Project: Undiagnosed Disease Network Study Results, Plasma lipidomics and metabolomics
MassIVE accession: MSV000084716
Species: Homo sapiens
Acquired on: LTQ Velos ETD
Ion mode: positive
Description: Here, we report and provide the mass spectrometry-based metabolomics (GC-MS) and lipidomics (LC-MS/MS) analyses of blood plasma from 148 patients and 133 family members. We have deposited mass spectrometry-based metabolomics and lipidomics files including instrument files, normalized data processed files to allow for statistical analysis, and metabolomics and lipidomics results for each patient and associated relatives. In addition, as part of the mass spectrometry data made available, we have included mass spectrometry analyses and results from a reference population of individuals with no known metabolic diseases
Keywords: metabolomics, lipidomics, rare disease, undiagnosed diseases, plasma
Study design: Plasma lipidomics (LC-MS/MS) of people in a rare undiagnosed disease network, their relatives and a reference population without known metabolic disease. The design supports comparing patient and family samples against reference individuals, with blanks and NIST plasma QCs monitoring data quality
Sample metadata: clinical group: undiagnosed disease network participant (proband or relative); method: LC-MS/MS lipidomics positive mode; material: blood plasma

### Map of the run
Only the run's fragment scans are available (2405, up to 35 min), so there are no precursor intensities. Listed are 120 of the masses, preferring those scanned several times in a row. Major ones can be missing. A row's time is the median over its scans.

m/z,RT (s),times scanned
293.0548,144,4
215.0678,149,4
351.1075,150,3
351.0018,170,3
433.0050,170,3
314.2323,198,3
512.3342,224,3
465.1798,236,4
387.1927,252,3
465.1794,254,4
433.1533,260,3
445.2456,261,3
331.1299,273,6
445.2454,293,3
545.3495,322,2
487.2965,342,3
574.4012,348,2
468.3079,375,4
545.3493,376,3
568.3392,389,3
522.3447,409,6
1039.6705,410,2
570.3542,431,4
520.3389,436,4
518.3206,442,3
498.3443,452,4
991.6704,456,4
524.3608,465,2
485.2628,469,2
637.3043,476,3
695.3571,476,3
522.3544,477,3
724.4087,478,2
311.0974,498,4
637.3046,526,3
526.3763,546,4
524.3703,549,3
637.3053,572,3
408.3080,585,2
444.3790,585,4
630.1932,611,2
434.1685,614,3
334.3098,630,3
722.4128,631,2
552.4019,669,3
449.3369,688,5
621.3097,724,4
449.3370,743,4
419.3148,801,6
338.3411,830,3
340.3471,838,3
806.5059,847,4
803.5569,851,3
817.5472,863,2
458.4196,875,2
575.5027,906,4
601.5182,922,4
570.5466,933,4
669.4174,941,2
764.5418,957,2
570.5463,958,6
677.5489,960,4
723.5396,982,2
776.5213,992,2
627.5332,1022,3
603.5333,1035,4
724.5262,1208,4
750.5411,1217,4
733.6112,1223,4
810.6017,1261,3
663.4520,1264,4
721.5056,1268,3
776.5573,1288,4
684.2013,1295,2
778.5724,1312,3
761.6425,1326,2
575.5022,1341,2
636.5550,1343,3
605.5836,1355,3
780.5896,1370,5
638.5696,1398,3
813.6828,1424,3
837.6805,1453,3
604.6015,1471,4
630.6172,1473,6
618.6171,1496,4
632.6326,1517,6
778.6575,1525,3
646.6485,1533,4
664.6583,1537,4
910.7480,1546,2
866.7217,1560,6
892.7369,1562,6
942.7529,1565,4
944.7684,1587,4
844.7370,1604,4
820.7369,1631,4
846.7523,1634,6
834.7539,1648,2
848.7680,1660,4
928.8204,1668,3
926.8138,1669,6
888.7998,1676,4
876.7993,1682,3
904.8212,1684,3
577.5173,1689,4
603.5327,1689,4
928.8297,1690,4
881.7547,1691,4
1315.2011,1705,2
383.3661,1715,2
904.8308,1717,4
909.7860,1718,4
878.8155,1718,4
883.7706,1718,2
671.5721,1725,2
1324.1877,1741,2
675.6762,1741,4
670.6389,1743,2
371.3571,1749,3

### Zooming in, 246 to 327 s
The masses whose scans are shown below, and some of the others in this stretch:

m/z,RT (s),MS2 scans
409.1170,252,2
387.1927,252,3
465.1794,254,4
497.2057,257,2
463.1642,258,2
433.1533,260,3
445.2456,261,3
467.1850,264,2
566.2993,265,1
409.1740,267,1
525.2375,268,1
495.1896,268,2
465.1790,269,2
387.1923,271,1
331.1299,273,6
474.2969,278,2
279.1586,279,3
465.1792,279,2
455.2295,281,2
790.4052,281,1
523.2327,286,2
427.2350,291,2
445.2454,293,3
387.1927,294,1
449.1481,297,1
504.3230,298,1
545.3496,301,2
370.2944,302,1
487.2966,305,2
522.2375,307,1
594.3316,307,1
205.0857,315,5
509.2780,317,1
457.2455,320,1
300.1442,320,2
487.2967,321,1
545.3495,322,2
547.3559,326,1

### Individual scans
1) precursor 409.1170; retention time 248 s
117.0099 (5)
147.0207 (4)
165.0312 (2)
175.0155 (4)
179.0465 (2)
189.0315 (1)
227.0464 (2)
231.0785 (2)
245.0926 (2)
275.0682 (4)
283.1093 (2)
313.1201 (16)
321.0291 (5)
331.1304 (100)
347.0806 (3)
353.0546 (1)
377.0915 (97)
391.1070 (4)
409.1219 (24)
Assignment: Likely metal adduct ion.

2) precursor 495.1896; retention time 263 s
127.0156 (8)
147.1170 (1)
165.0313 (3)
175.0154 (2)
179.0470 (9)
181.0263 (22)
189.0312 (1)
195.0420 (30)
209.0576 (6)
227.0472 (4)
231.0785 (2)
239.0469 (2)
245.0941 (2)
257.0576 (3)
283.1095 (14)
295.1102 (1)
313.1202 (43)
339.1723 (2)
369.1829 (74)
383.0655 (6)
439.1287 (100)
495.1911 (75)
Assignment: Precursor loses C4H8 to 439.1287. Ranked ion formulas (unconfirmed): C21H37O9P2+, score 0.84. Top candidate: [M+H]+ of C21H36O9P2. Assuming C21H37O9P2+: assigned product ions: 439.1287 C17H29O9P2+, 383.0655 C13H21O9P2+, 369.1829 C19H30O5P+, 313.1202 C15H22O5P+, 283.1095 C14H20O4P+, 227.0472 C10H12O4P+, 209.0576 C7H14O5P+, 195.0420 C6H12O5P+, 181.0263 C5H10O5P+, 179.0470 C6H12O4P+, 127.0156 C2H8O4P+. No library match.

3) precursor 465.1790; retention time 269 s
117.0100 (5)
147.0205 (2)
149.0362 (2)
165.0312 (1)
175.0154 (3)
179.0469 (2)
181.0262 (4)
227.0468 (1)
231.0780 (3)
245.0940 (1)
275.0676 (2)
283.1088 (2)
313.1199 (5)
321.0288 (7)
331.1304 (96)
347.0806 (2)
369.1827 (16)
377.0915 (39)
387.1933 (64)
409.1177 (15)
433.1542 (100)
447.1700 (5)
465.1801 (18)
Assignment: Precursor loses CH4O to 433.1542, C4H8 to 409.1177. Ranked ion formulas (unconfirmed): C20H35O8P2+, score 0.68. Top candidate: [M+H]+ of C20H34O8P2. Assuming C20H35O8P2+: fragments: 447.1700 C20H33O7P2+, 433.1542 C19H31O7P2+, 409.1177 C16H27O8P2+, 377.0915 C15H23O7P2+, 369.1827 C19H30O5P+, 321.0288 C11H15O7P2+, 313.1199 C15H22O5P+, 181.0262 C5H10O5P+. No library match.

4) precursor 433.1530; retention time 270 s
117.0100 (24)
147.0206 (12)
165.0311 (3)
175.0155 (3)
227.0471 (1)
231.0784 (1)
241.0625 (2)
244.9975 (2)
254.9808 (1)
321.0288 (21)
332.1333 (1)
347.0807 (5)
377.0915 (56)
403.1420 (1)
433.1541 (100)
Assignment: Ion formula probably C19H31O7P2+.
Fragment ions: m/z 147.0206 C5H8O3P+; m/z 165.0311 C5H10O4P+; m/z 175.0155 C6H8O4P+; m/z 321.0288 C11H15O7P2+; m/z 347.0807 C14H21O6P2+ loss of C5H10O; m/z 377.0915 C15H23O7P2+ loss of C4H8; m/z 433.1541 C19H31O7P2+ (precursor)
Chance of each structure for C19H30O7P2 [M+H]+: CC(C)(C)c1ccc(OP2(=O)OCC3(COP(=O)(O)C3)CO2)c(C(C)(C)C)c1 (in silico), p=16%; other, p=84%

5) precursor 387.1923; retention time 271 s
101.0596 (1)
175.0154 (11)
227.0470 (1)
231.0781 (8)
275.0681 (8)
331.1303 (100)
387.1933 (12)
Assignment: Precursor loses C4H8 to 331.1303. Ranked ion formulas (unconfirmed): C19H32O6P+, score 0.58; C24H28NaO3+, score 0.09. Assuming C19H32O6P+: peaks explained: 331.1303 C15H24O6P+, 275.0681 C11H16O6P+, 231.0781 C10H16O4P+, 175.0154 C6H8O4P+. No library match.

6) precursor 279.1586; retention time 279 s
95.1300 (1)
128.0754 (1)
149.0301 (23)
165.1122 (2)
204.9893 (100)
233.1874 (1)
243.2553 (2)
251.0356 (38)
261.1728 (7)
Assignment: Ion formula C16H23O4+; adduct and structure open. A better scan would help confirm this. Much of the strong signal is not assigned to this ion.

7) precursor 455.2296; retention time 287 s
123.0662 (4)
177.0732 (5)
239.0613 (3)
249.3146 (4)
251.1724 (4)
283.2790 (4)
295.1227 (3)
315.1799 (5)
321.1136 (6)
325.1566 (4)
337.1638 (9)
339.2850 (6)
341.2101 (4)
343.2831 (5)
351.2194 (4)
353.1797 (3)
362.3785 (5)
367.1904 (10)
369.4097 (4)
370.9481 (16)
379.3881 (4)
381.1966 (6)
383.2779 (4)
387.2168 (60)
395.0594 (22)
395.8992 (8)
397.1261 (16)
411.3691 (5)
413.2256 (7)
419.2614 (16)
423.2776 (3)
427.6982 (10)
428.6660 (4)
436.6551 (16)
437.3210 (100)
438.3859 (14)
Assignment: Ion formula probably C25H27N8O+. A better scan would help confirm this. Much of the strong signal is not assigned to this ion.

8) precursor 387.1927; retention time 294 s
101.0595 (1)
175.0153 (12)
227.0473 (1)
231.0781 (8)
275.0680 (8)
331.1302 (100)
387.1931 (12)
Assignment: Precursor loses C4H8 to 331.1302. Ranked ion formulas (unconfirmed): C19H32O6P+, score 0.41. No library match.

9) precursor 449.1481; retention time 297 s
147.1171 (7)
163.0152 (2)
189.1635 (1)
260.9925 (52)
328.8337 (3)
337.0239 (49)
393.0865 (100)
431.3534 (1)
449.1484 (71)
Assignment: Precursor loses C4H8 to 393.0865. By mass alone: 147.1171 C11H15+. Ranked ion formulas (unconfirmed): C19H31O8P2+, score 0.46; C24H27NaO5P+, score 0.17. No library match.

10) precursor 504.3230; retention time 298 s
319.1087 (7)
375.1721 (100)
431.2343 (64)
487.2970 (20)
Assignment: Ion formula probably C29H47NO4P+.
Fragment ions: m/z 319.1087 C17H20O4P+; m/z 375.1721 C21H28O4P+; m/z 431.2343 C25H36O4P+ loss of C4H11N; m/z 487.2970 C29H44O4P+ loss of NH3
Chance of each structure for C29H43O4P [M+NH4]+: CC(C)(C)c1cc2c(c(C(C)(C)C)c1)OP(=O)(O)Oc1c(cc(C(C)(C)C)cc1C(C)(C)C)C2, p=47%; other, p=53%

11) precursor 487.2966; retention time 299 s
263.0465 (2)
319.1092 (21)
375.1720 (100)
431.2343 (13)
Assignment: Tentatively CC(C)(C)c1cc2c(c(C(C)(C)C)c1)OP(=O)(O)Oc1c(cc(C(C)(C)C)cc1C(C)(C)C)C2 (C29H43O4P, [M+H]+).
Fragment ions: m/z 319.1092 C17H20O4P+; m/z 375.1720 C21H28O4P+; m/z 431.2343 C25H36O4P+ loss of C4H8
Chance of each structure for C29H43O4P [M+H]+: CC(C)(C)c1cc2c(c(C(C)(C)C)c1)OP(=O)(O)Oc1c(cc(C(C)(C)C)cc1C(C)(C)C)C2, p=54%; CC(C)(C)c1ccc2c(C(C)(C)C)c1Cc1c(C(C)(C)C)ccc(c1C(C)(C)C)OP(=O)(O)O2, p=4%; COP1(=O)Oc2c(cc(C(C)(C)C)cc2C(C)(C)C)-c2cc(C(C)(C)C)cc(C(C)(C)C)c2O1, p=4%; CC(C)(C)c1cc2c(c(C(C)(C)C)c1)Cc1c(cc(C(C)(C)C)cc1C(C)(C)C)OP(=O)(O)O2, p=4%; other, p=34%

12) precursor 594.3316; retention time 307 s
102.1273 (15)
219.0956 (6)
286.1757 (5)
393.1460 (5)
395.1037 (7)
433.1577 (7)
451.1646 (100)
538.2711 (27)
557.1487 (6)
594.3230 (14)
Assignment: Precursor loses C4H8 to 538.2711. By mass alone: 102.1273 C6H16N+. Ranked ion formulas (unconfirmed): C37H44N3O4+, score 0.31. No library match.

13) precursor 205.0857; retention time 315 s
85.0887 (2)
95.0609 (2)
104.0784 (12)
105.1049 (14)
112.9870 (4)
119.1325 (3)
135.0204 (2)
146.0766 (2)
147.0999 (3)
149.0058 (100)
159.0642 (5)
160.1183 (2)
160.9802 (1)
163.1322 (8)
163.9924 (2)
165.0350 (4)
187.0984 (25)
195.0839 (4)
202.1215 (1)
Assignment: Ion formula probably C12H13O3+. A better scan would help confirm this. Much of the strong signal is not assigned to this ion.

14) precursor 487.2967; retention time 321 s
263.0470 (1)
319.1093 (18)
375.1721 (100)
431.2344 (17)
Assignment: Tentatively CC(C)(C)c1cc2c(c(C(C)(C)C)c1)OP(=O)(O)Oc1c(cc(C(C)(C)C)cc1C(C)(C)C)C2 (C29H43O4P, [M+H]+). Likely class: Organic phosphoric acids and derivatives.
Fragment ions: m/z 319.1093 C17H20O4P+; m/z 375.1721 C21H28O4P+; m/z 431.2344 C25H36O4P+ loss of C4H8
Chance of each structure for C29H43O4P [M+H]+: CC(C)(C)c1cc2c(c(C(C)(C)C)c1)OP(=O)(O)Oc1c(cc(C(C)(C)C)cc1C(C)(C)C)C2, p=54%; CC(C)(C)c1ccc2c(C(C)(C)C)c1Cc1c(C(C)(C)C)ccc(c1C(C)(C)C)OP(=O)(O)O2, p=4%; COP1(=O)Oc2c(cc(C(C)(C)C)cc2C(C)(C)C)-c2cc(C(C)(C)C)cc(C(C)(C)C)c2O1, p=4%; CC(C)(C)c1cc2c(c(C(C)(C)C)c1)Cc1c(cc(C(C)(C)C)cc1C(C)(C)C)OP(=O)(O)O2, p=4%; other, p=34%

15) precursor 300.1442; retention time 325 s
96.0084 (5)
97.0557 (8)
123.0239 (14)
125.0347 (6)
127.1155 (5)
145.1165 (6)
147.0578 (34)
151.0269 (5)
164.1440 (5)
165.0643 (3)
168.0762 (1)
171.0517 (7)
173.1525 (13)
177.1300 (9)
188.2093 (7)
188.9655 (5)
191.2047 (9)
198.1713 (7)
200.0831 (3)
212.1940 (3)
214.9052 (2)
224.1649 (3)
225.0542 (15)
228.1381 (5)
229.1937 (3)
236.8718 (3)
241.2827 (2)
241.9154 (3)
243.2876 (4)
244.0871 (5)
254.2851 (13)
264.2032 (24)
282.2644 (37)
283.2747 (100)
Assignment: By mass alone: 164.1440 C11H18N+, 125.0347 C5H5N2O2+. No confident formula. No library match.

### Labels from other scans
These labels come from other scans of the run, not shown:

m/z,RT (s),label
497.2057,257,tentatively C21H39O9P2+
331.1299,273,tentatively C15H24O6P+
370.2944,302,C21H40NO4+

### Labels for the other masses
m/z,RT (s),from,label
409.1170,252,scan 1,probably a metal adduct ion
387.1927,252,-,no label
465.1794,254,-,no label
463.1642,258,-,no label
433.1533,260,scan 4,tentatively C19H31O7P2+
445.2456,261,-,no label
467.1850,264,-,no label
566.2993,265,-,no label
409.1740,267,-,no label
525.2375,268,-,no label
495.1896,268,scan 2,no label
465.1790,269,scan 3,no label
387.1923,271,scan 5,no label
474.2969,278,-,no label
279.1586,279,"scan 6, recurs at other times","probably C16H23O4+ (the spectrum may be mixed) (perhaps background, or a peak's tail)"
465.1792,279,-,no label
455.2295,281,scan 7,tentatively C25H27N8O+ (the spectrum may be mixed)
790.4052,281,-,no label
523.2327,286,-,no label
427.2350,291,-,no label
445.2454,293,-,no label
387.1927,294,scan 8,no label
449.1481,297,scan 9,no label
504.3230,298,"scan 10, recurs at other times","tentatively C29H47NO4P+ (perhaps background, or a peak's tail)"
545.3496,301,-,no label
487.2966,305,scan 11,"tentatively CC(C)(C)c1cc2c(c(C(C)(C)C)c1)OP(=O)(O)Oc1c(cc(C(C)(C)C)cc1C(C)(C)C)C2, C29H43O4P [M+H]+, usually a lab contaminant"
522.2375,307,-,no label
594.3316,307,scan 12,no label
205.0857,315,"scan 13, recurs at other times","tentatively C12H13O3+ (the spectrum may be mixed) (perhaps background, or a peak's tail)"
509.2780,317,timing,"probably [M+Na]+ of the molecule that gives 487.2967 (C29H43O4P), usually a lab contaminant"
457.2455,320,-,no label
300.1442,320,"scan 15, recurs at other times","no label (perhaps background, or a peak's tail)"
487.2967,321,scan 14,"tentatively CC(C)(C)c1cc2c(c(C(C)(C)C)c1)OP(=O)(O)Oc1c(cc(C(C)(C)C)cc1C(C)(C)C)C2, C29H43O4P [M+H]+, usually a lab contaminant"
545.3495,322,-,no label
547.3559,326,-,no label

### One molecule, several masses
- At 321 s, 2 masses probably come from one molecule, tentatively CC(C)(C)c1cc2c(c(C(C)(C)C)c1)OP(=O)(O)Oc1c(cc(C(C)(C)C)cc1C(C)(C)C)C2 (C29H43O4P), usually a lab contaminant: 487.2967 [M+H]+ and 509.2780 [M+Na]+.